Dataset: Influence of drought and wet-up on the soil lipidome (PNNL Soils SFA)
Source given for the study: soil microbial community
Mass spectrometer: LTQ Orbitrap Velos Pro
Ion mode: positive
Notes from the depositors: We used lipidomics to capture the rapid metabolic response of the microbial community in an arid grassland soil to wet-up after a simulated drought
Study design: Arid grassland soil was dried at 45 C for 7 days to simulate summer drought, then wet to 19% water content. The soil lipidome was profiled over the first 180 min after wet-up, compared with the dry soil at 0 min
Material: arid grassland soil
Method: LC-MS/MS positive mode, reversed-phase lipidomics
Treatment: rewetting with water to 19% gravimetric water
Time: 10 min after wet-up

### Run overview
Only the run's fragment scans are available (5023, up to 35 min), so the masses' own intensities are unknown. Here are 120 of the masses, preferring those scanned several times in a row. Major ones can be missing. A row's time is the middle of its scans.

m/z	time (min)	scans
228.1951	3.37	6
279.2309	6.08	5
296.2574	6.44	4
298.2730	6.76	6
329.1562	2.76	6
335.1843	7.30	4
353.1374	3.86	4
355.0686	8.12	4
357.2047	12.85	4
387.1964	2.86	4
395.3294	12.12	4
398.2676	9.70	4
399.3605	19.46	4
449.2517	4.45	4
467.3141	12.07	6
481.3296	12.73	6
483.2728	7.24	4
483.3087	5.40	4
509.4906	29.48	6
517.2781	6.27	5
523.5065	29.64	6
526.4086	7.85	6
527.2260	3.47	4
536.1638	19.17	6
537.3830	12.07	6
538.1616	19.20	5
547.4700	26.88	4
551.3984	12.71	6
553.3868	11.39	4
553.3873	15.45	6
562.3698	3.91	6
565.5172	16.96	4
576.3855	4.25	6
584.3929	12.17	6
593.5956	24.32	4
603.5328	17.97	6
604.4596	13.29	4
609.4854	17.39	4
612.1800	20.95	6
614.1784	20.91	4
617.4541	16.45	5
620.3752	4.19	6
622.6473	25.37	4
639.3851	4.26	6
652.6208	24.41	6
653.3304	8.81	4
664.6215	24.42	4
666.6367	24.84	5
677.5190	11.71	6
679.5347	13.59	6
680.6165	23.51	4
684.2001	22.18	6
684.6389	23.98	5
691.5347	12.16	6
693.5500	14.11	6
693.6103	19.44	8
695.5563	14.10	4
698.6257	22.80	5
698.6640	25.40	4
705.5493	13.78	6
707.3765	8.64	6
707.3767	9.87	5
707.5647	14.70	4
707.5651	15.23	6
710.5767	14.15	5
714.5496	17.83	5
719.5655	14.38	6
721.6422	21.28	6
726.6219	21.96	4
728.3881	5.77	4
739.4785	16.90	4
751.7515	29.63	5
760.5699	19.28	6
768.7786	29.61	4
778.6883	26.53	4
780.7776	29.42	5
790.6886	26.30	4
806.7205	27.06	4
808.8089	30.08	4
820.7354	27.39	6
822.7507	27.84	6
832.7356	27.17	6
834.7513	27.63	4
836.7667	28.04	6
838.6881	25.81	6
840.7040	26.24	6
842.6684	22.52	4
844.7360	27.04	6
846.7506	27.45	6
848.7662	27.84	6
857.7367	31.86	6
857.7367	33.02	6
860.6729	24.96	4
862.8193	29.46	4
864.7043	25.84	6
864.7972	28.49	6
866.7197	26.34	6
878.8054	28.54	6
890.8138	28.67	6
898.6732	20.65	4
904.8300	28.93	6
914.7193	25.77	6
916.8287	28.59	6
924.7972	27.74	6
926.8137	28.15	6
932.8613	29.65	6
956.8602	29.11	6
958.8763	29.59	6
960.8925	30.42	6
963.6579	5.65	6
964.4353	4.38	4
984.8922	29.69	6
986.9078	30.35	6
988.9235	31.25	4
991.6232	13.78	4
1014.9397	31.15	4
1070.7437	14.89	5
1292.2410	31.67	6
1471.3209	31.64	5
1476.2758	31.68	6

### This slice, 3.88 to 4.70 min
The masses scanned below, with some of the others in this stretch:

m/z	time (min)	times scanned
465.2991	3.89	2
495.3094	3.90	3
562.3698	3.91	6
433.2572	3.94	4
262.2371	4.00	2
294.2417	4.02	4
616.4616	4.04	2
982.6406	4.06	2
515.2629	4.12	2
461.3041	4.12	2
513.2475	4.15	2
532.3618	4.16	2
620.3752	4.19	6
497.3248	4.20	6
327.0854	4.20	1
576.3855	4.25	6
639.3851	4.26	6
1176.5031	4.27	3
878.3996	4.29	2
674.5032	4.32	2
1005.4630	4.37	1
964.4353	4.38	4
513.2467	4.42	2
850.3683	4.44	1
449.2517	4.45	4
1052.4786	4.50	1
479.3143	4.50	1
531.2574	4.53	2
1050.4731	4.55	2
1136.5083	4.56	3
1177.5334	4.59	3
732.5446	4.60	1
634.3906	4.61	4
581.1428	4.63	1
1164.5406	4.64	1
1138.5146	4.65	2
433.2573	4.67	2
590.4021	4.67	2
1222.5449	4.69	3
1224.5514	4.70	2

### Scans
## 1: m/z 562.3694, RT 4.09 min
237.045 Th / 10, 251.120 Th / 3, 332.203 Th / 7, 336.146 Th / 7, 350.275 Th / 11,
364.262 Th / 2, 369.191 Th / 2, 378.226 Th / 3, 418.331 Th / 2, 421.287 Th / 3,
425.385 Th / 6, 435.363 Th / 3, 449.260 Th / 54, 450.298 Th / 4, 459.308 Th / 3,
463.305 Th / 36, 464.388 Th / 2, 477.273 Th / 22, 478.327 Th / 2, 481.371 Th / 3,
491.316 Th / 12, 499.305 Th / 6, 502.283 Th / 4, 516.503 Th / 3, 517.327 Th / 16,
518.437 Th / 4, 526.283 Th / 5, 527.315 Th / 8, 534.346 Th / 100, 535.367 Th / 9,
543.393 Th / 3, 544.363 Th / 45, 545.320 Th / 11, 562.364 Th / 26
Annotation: Best ion formula, uncertain: C28H48N7O5+. A better scan would help confirm this.

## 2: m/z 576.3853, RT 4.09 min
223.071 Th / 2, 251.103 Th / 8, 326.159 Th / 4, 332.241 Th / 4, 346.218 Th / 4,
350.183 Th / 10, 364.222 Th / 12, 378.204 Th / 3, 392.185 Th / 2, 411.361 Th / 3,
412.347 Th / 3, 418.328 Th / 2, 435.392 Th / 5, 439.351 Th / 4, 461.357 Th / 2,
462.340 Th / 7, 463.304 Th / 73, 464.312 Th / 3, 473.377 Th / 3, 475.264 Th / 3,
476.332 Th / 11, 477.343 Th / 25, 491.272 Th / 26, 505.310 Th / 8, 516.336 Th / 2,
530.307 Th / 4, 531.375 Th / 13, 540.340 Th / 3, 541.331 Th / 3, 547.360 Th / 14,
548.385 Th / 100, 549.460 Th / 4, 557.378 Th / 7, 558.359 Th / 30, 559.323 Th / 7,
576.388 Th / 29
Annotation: Best ion formula, uncertain: C29H50N7O5+. A better scan would help confirm this.

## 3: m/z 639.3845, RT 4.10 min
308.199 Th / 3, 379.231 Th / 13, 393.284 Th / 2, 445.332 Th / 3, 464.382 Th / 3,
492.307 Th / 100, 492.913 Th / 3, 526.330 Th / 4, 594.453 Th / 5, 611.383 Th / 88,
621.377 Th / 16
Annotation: Best ion formula, uncertain: C34H51N6O6+. A better scan would help confirm this.

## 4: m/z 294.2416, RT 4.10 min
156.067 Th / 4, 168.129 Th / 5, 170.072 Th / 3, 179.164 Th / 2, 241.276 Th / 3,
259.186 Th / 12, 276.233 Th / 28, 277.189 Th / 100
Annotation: Ion formula C18H32NO2+; adduct and structure open. A better scan would help confirm this. Some main peaks are unassigned, so the spectrum may be mixed.

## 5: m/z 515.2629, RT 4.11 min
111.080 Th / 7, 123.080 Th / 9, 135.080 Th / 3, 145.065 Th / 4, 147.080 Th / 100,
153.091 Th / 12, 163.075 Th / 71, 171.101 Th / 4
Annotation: Candidate ion formulas, none certain: C29H39O8+ 0.70. If C29H39O8+: peaks explained: 171.101 C9H15O3+, 163.075 C10H11O2+, 153.091 C9H13O2+, 147.080 C10H11O+, 145.065 C10H9O+, 123.080 C8H11O+, 111.080 C7H11O+.

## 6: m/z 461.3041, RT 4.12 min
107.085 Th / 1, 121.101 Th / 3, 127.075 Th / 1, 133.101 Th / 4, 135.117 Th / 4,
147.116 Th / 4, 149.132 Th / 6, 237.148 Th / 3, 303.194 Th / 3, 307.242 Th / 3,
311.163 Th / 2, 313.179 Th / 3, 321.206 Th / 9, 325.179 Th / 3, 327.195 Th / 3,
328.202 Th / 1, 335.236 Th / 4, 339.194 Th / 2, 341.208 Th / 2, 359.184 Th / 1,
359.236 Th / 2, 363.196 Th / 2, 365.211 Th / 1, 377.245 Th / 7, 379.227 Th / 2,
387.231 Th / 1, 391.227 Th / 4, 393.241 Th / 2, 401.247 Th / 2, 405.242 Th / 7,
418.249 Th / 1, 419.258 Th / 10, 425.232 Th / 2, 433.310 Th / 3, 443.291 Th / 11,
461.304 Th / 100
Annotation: Mass differences fit CO to 433.310, C3H6 to 419.258, C4H8 to 405.242, C5H8 to 393.241. Small ions: 149.132 C11H17+, 147.116 C11H15+, 135.117 C10H15+, 133.101 C10H13+, 127.075 C7H11O2+, 121.101 C9H13+, 107.085 C8H11+.

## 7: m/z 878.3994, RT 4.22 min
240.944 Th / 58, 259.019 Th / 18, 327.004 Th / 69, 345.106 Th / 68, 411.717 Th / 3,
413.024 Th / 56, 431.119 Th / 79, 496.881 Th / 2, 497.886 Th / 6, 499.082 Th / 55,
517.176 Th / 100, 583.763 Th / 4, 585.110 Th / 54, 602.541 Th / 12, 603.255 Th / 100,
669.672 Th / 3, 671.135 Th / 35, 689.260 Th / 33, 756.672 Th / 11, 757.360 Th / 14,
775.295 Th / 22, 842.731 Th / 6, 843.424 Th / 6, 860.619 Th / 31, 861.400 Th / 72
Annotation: Best ion formula, uncertain: C40H64NO20+. This ion alone may not settle the call.

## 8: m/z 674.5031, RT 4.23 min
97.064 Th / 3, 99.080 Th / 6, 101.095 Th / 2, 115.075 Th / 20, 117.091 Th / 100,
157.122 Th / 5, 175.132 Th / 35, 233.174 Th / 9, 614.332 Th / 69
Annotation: [M+NH4]+ of C33H68O12; best candidate, uncertain: PPG (11), CC(O)COC(C)COC(C)COC(C)COC(C)COC(C)COC(C)COC(C)COC(C)COC(C)COC(C)CO. (p = 0.68). Likely class: Organooxygen compounds.
Ranked candidates for C33H68O12 [M+NH4]+: PPG (11), CC(O)COC(C)COC(C)COC(C)COC(C)COC(C)COC(C)COC(C)COC(C)COC(C)COC(C)CO (68%); something else (32%)
Assigned peaks: 233.174 = C12H25O4+; 175.132 = C9H19O3+; 157.122 = C9H17O2+; 117.091 = C6H13O2+; 115.075 = C6H11O2+; 99.080 = C6H11O+

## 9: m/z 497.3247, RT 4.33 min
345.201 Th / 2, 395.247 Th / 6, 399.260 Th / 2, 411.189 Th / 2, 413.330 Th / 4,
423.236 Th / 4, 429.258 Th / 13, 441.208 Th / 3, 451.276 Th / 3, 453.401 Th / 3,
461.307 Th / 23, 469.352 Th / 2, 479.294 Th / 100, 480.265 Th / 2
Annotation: Ion formula C31H45O5+; adduct and structure open. A better scan would help confirm this. Some main peaks are unassigned, so the spectrum may be mixed.

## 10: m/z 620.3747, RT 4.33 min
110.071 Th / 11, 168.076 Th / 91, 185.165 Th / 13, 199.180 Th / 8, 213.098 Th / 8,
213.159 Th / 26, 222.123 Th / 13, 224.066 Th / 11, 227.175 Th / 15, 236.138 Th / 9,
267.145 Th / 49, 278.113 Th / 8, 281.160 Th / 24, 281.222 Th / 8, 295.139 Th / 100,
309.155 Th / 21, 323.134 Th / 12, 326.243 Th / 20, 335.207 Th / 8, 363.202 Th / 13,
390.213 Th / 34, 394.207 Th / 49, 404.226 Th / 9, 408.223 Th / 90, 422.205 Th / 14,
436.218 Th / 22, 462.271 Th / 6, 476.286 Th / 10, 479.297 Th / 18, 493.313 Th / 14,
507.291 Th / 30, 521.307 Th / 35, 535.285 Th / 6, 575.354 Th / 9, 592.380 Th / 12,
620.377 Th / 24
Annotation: Mass differences fit CO to 592.380. Small ions: 110.071 C5H8N3+.

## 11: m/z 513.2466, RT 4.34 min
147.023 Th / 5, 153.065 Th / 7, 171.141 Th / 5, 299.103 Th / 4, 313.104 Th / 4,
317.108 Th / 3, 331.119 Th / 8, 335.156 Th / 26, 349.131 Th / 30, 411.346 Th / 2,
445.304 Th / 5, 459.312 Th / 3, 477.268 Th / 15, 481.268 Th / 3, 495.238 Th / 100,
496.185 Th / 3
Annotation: Mass differences fit H2O to 495.238.

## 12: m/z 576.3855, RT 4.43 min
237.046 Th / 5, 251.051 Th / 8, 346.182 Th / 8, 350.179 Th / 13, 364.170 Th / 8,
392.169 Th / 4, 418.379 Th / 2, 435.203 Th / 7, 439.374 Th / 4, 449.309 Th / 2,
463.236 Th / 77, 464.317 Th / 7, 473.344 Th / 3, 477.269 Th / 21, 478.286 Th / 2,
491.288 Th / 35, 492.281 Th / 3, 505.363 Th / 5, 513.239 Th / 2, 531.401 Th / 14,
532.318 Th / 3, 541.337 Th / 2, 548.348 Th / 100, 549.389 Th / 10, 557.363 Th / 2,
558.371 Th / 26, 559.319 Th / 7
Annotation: Best ion formula, uncertain: C29H50N7O5+. A better scan would help confirm this. Some main peaks are unassigned, so the spectrum may be mixed.

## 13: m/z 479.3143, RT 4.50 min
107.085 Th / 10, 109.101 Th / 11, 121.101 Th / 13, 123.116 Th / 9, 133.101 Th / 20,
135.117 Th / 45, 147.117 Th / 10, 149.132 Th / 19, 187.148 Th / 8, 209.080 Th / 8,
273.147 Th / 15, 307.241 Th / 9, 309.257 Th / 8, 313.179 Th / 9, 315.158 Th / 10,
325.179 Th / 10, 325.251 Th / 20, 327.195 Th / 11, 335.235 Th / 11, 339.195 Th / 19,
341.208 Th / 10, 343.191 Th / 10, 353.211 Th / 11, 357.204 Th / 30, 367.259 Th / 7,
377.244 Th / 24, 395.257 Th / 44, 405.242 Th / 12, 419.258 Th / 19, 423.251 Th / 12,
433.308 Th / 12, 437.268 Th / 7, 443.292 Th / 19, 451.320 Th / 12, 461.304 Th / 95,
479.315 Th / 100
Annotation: Ion formula C31H43O4+; adduct and structure open. This ion alone may not settle the call. (p = 0.92).
Assigned peaks: 479.315 = precursor; 461.304 = C31H41O3+ (H2O lost); 451.320 = C30H43O3+ (CO lost); 443.292 = C31H39O2+ (2 H2O lost); 437.268 = C28H37O4+ (C3H6 lost); 433.308 = C30H41O2+ (CH2O2 lost); 423.251 = C27H35O4+ (C4H8 lost); 419.258 = C28H35O3+ (C3H8O lost); 405.242 = C27H33O3+ (C4H10O lost); 395.257 = C26H35O3+ (C5H8O lost); 377.244 = C26H33O2+ (C5H10O2 lost); 357.204 = C22H29O4+ (C9H14 lost); 353.211 = C23H29O3+ (C8H14O lost); 343.191 = C21H27O4+ (C10H16 lost); 341.208 = C22H29O3+ (C9H14O lost); 339.195 = C22H27O3+ (C9H16O lost); 335.235 = C24H31O+ (C7H12O3 lost); 327.195 = C21H27O3+ (C10H16O lost); 325.251 = C23H33O+ (C8H10O3 lost); 325.179 = C21H25O3+ (C10H18O lost); 315.158 = C19H23O4+ (C12H20 lost); 313.179 = C20H25O3+ (C11H18O lost); 309.257 = C23H33+ (C8H10O4 lost); 307.241 = C23H31+ (C8H12O4 lost); 273.147 = C17H21O3+; 209.080 = C11H13O4+; 187.148 = C14H19+; 149.132 = C11H17+; 147.117 = C11H15+; 135.117 = C10H15+; 133.101 = C10H13+; 123.116 = C9H15+; 121.101 = C9H13+; 109.101 = C8H13+; 107.085 = C8H11+

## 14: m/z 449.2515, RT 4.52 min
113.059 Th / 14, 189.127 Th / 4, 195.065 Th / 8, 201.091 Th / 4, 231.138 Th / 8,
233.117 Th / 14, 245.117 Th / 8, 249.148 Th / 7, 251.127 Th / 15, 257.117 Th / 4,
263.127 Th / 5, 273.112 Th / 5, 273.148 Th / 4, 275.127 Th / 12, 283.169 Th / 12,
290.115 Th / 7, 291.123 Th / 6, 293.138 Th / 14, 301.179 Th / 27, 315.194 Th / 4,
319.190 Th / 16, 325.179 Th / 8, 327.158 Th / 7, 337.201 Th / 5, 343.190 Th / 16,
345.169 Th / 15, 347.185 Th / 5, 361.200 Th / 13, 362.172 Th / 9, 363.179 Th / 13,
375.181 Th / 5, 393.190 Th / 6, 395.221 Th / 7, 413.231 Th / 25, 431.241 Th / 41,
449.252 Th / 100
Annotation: Ion C25H37O7+, likely [M+H]+ of C25H36O7; structure open. (p = 0.92).
Assigned peaks: 449.252 = precursor; 431.241 = C25H35O6+ (H2O lost); 413.231 = C25H33O5+ (2 H2O lost); 395.221 = C25H31O4+ (3 H2O lost); 393.190 = C21H29O7+ (C4H8 lost); 375.181 = C21H27O6+ (C4H10O lost); 363.179 = C20H27O6+ (C5H10O lost); 362.172 = C20H26O6+•; 361.200 = C21H29O5+ (C4H8O2 lost); 347.185 = C20H27O5+ (C5H10O2 lost); 345.169 = C20H25O5+ (C5H12O2 lost); 343.190 = C21H27O4+ (C4H10O3 lost); 337.201 = C19H29O5+ (C6H8O2 lost); 319.190 = C19H27O4+ (C6H10O3 lost); 315.194 = C20H27O3+ (C5H10O4 lost); 301.179 = C19H25O3+ (C6H12O4 lost); 293.138 = C16H21O5+ (C9H16O2 lost); 291.123 = C16H19O5+ (C9H18O2 lost); 290.115 = C16H18O5+•; 283.169 = C19H23O2+ (C6H14O5 lost); 275.127 = C16H19O4+ (C9H18O3 lost); 273.148 = C17H21O3+ (C8H16O4 lost); 273.112 = C16H17O4+ (C9H20O3 lost); 263.127 = C15H19O4+ (C10H18O3 lost); 257.117 = C16H17O3+ (C9H20O4 lost); 251.127 = C14H19O4+ (C11H18O3 lost); 249.148 = C15H21O3+; 245.117 = C15H17O3+; 233.117 = C14H17O3+; 231.138 = C15H19O2+; 201.091 = C13H13O2+; 195.065 = C10H11O4+; 189.127 = C13H17O+; 113.059 = C6H9O2+

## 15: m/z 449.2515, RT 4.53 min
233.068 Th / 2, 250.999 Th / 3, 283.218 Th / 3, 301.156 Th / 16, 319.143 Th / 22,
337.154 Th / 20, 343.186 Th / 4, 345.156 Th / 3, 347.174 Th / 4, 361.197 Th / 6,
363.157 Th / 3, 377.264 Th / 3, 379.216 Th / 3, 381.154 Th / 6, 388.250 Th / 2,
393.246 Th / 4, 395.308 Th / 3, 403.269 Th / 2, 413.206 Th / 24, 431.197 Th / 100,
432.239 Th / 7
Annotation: Ion formula C25H37O7+; adduct and structure open. A better scan would help confirm this. Some main peaks are unassigned, so the spectrum may be mixed.

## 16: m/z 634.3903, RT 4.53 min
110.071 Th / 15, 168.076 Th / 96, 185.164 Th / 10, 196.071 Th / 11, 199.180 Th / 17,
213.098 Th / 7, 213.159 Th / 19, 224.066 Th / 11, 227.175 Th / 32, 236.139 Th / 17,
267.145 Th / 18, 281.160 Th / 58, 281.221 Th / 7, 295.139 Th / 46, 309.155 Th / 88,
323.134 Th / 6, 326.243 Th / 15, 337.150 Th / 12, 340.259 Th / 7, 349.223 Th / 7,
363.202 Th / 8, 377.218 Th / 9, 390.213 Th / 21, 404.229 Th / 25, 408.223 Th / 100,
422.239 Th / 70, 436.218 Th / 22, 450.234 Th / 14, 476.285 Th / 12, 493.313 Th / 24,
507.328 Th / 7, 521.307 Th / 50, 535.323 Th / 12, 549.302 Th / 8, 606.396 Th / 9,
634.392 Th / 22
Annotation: Ion C31H52N7O7+, likely [M+H]+ of C31H51N7O7; structure open. (p = 0.71).
Assigned peaks: 634.392 = precursor; 606.396 = C30H52N7O6+ (CO lost); 549.302 = C26H41N6O7+ (C5H11N lost); 535.323 = C26H43N6O6+ (C5H9NO lost); 521.307 = C25H41N6O6+ (C6H11NO lost); 476.285 = C24H38N5O5+ (C7H14N2O2 lost); 450.234 = C21H32N5O6+ (C10H20N2O lost); 436.218 = C20H30N5O6+ (C11H22N2O lost); 422.239 = C20H32N5O5+; 408.223 = C19H30N5O5+; 404.229 = C20H30N5O4+; 390.213 = C19H28N5O4+; 363.202 = C18H27N4O4+; 340.259 = C18H34N3O3+; 337.150 = C15H21N4O5+; 326.243 = C17H32N3O3+; 323.134 = C14H19N4O5+; 309.155 = C14H21N4O4+; 295.139 = C13H19N4O4+; 281.221 = C16H29N2O2+; 281.160 = C13H21N4O3+; 267.145 = C12H19N4O3+; 236.139 = C12H18N3O2+; 227.175 = C12H23N2O2+; 213.159 = C11H21N2O2+; 213.098 = C8H13N4O3+; 199.180 = C11H23N2O+; 196.071 = C8H10N3O3+; 185.164 = C10H21N2O+; 168.076 = C7H10N3O2+; 110.071 = C5H8N3+

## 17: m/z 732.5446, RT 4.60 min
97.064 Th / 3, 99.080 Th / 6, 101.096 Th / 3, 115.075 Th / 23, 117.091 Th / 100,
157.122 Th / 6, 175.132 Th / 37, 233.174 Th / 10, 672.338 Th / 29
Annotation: [M+NH4]+ of C36H74O13, probably PPG (12), CC(O)COC(C)COC(C)COC(C)COC(C)COC(C)COC(C)COC(C)COC(C)COC(C)COC(C)COC(C)CO. (p = 0.88). Likely class: Organooxygen compounds.
Ranked candidates for C36H74O13 [M+NH4]+: PPG (12), CC(O)COC(C)COC(C)COC(C)COC(C)COC(C)COC(C)COC(C)COC(C)COC(C)COC(C)COC(C)CO (88%); something else (12%)
Assigned peaks: 233.174 = C12H25O4+; 175.132 = C9H19O3+; 157.122 = C9H17O2+; 117.091 = C6H13O2+; 115.075 = C6H11O2+; 99.080 = C6H11O+

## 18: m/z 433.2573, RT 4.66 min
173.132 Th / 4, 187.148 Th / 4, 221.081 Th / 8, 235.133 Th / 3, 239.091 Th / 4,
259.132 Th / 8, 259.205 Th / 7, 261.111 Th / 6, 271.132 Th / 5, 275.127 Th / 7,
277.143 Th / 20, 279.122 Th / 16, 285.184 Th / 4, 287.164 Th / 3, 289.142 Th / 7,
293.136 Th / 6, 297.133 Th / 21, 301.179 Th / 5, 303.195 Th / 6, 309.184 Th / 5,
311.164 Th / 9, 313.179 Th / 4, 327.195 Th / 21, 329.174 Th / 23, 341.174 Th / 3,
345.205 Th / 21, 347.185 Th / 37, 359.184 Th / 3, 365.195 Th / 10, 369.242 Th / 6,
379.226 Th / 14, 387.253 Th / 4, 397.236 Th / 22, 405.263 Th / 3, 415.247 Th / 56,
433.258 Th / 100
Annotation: Ion formula C25H37O6+; adduct and structure open. (p = 1.00).
Assigned peaks: 433.258 = precursor; 415.247 = C25H35O5+ (H2O lost); 405.263 = C24H37O5+ (CO lost); 397.236 = C25H33O4+ (2 H2O lost); 387.253 = C24H35O4+ (CH2O2 lost); 379.226 = C25H31O3+ (3 H2O lost); 369.242 = C24H33O3+ (CH2O2 + H2O lost); 365.195 = C20H29O6+ (C5H8 lost); 359.184 = C21H27O5+ (C4H10O lost); 347.185 = C20H27O5+ (C5H10O lost); 345.205 = C21H29O4+ (C4H8O2 lost); 329.174 = C20H25O4+ (C5H12O2 lost); 327.195 = C21H27O3+ (C4H10O3 lost); 313.179 = C20H25O3+ (C5H12O3 lost); 303.195 = C19H27O3+ (C6H10O3 lost); 301.179 = C19H25O3+ (C6H12O3 lost); 297.133 = C15H21O6+ (C10H16 lost); 293.136 = C16H21O5+ (C9H16O lost); 289.142 = C17H21O4+ (C8H16O2 lost); 287.164 = C18H23O3+ (C7H14O3 lost); 285.184 = C19H25O2+ (C6H12O4 lost); 279.122 = C15H19O5+ (C10H18O lost); 277.143 = C16H21O4+ (C9H16O2 lost); 275.127 = C16H19O4+ (C9H18O2 lost); 271.132 = C17H19O3+ (C8H18O3 lost); 261.111 = C15H17O4+ (C10H20O2 lost); 259.205 = C18H27O+ (C7H10O5 lost); 259.132 = C16H19O3+ (C9H18O3 lost); 239.091 = C12H15O5+ (C13H22O lost); 235.133 = C14H19O3+ (C11H18O3 lost); 221.081 = C12H13O4+; 187.148 = C14H19+; 173.132 = C13H17+

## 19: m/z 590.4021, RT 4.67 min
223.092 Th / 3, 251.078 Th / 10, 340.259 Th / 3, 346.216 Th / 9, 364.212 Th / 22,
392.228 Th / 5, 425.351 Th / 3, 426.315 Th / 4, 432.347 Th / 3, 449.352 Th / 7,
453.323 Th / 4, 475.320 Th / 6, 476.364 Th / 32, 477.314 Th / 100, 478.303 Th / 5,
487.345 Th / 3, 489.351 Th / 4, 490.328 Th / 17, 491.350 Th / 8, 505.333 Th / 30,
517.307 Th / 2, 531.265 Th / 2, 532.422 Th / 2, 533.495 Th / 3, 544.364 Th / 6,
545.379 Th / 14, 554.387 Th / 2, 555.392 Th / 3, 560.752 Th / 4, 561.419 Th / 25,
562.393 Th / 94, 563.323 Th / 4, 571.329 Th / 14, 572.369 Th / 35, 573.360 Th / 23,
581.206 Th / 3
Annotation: Ion formula C30H52N7O5+; adduct and structure open. A better scan would help confirm this.

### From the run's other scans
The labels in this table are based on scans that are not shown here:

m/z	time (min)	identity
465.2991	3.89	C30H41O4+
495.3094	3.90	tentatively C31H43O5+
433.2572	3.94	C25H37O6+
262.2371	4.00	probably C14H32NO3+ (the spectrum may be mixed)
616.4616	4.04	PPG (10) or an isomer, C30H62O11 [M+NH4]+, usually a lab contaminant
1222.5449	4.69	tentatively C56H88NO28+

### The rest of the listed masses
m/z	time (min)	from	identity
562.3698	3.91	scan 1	tentatively C28H48N7O5+
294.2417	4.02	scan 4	probably C18H32NO2+ (the spectrum may be mixed)
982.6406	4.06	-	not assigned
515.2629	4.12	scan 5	not assigned
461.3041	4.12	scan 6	not assigned
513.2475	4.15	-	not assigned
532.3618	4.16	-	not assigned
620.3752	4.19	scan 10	not assigned
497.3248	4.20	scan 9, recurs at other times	probably C31H45O5+ (the spectrum may be mixed) (perhaps background, or a peak's tail)
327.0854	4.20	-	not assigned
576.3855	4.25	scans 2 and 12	tentatively C29H50N7O5+
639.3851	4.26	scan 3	tentatively C34H51N6O6+
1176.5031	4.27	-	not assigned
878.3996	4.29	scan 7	tentatively C40H64NO20+
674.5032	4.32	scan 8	tentatively PPG (11), C33H68O12 [M+NH4]+, usually a lab contaminant
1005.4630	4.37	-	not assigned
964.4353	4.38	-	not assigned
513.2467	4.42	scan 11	not assigned
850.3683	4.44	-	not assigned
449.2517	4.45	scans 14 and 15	probably C25H36O7 [M+H]+
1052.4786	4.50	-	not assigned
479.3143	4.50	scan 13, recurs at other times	probably C31H43O4+ (perhaps background, or a peak's tail)
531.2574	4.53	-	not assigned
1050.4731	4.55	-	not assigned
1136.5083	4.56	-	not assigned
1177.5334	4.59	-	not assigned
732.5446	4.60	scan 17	likely PPG (12), C36H74O13 [M+NH4]+, usually a lab contaminant
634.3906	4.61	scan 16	probably C31H51N7O7 [M+H]+
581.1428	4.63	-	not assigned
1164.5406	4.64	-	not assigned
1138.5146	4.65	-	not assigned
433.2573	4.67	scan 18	C25H37O6+
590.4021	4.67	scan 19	probably C30H52N7O5+
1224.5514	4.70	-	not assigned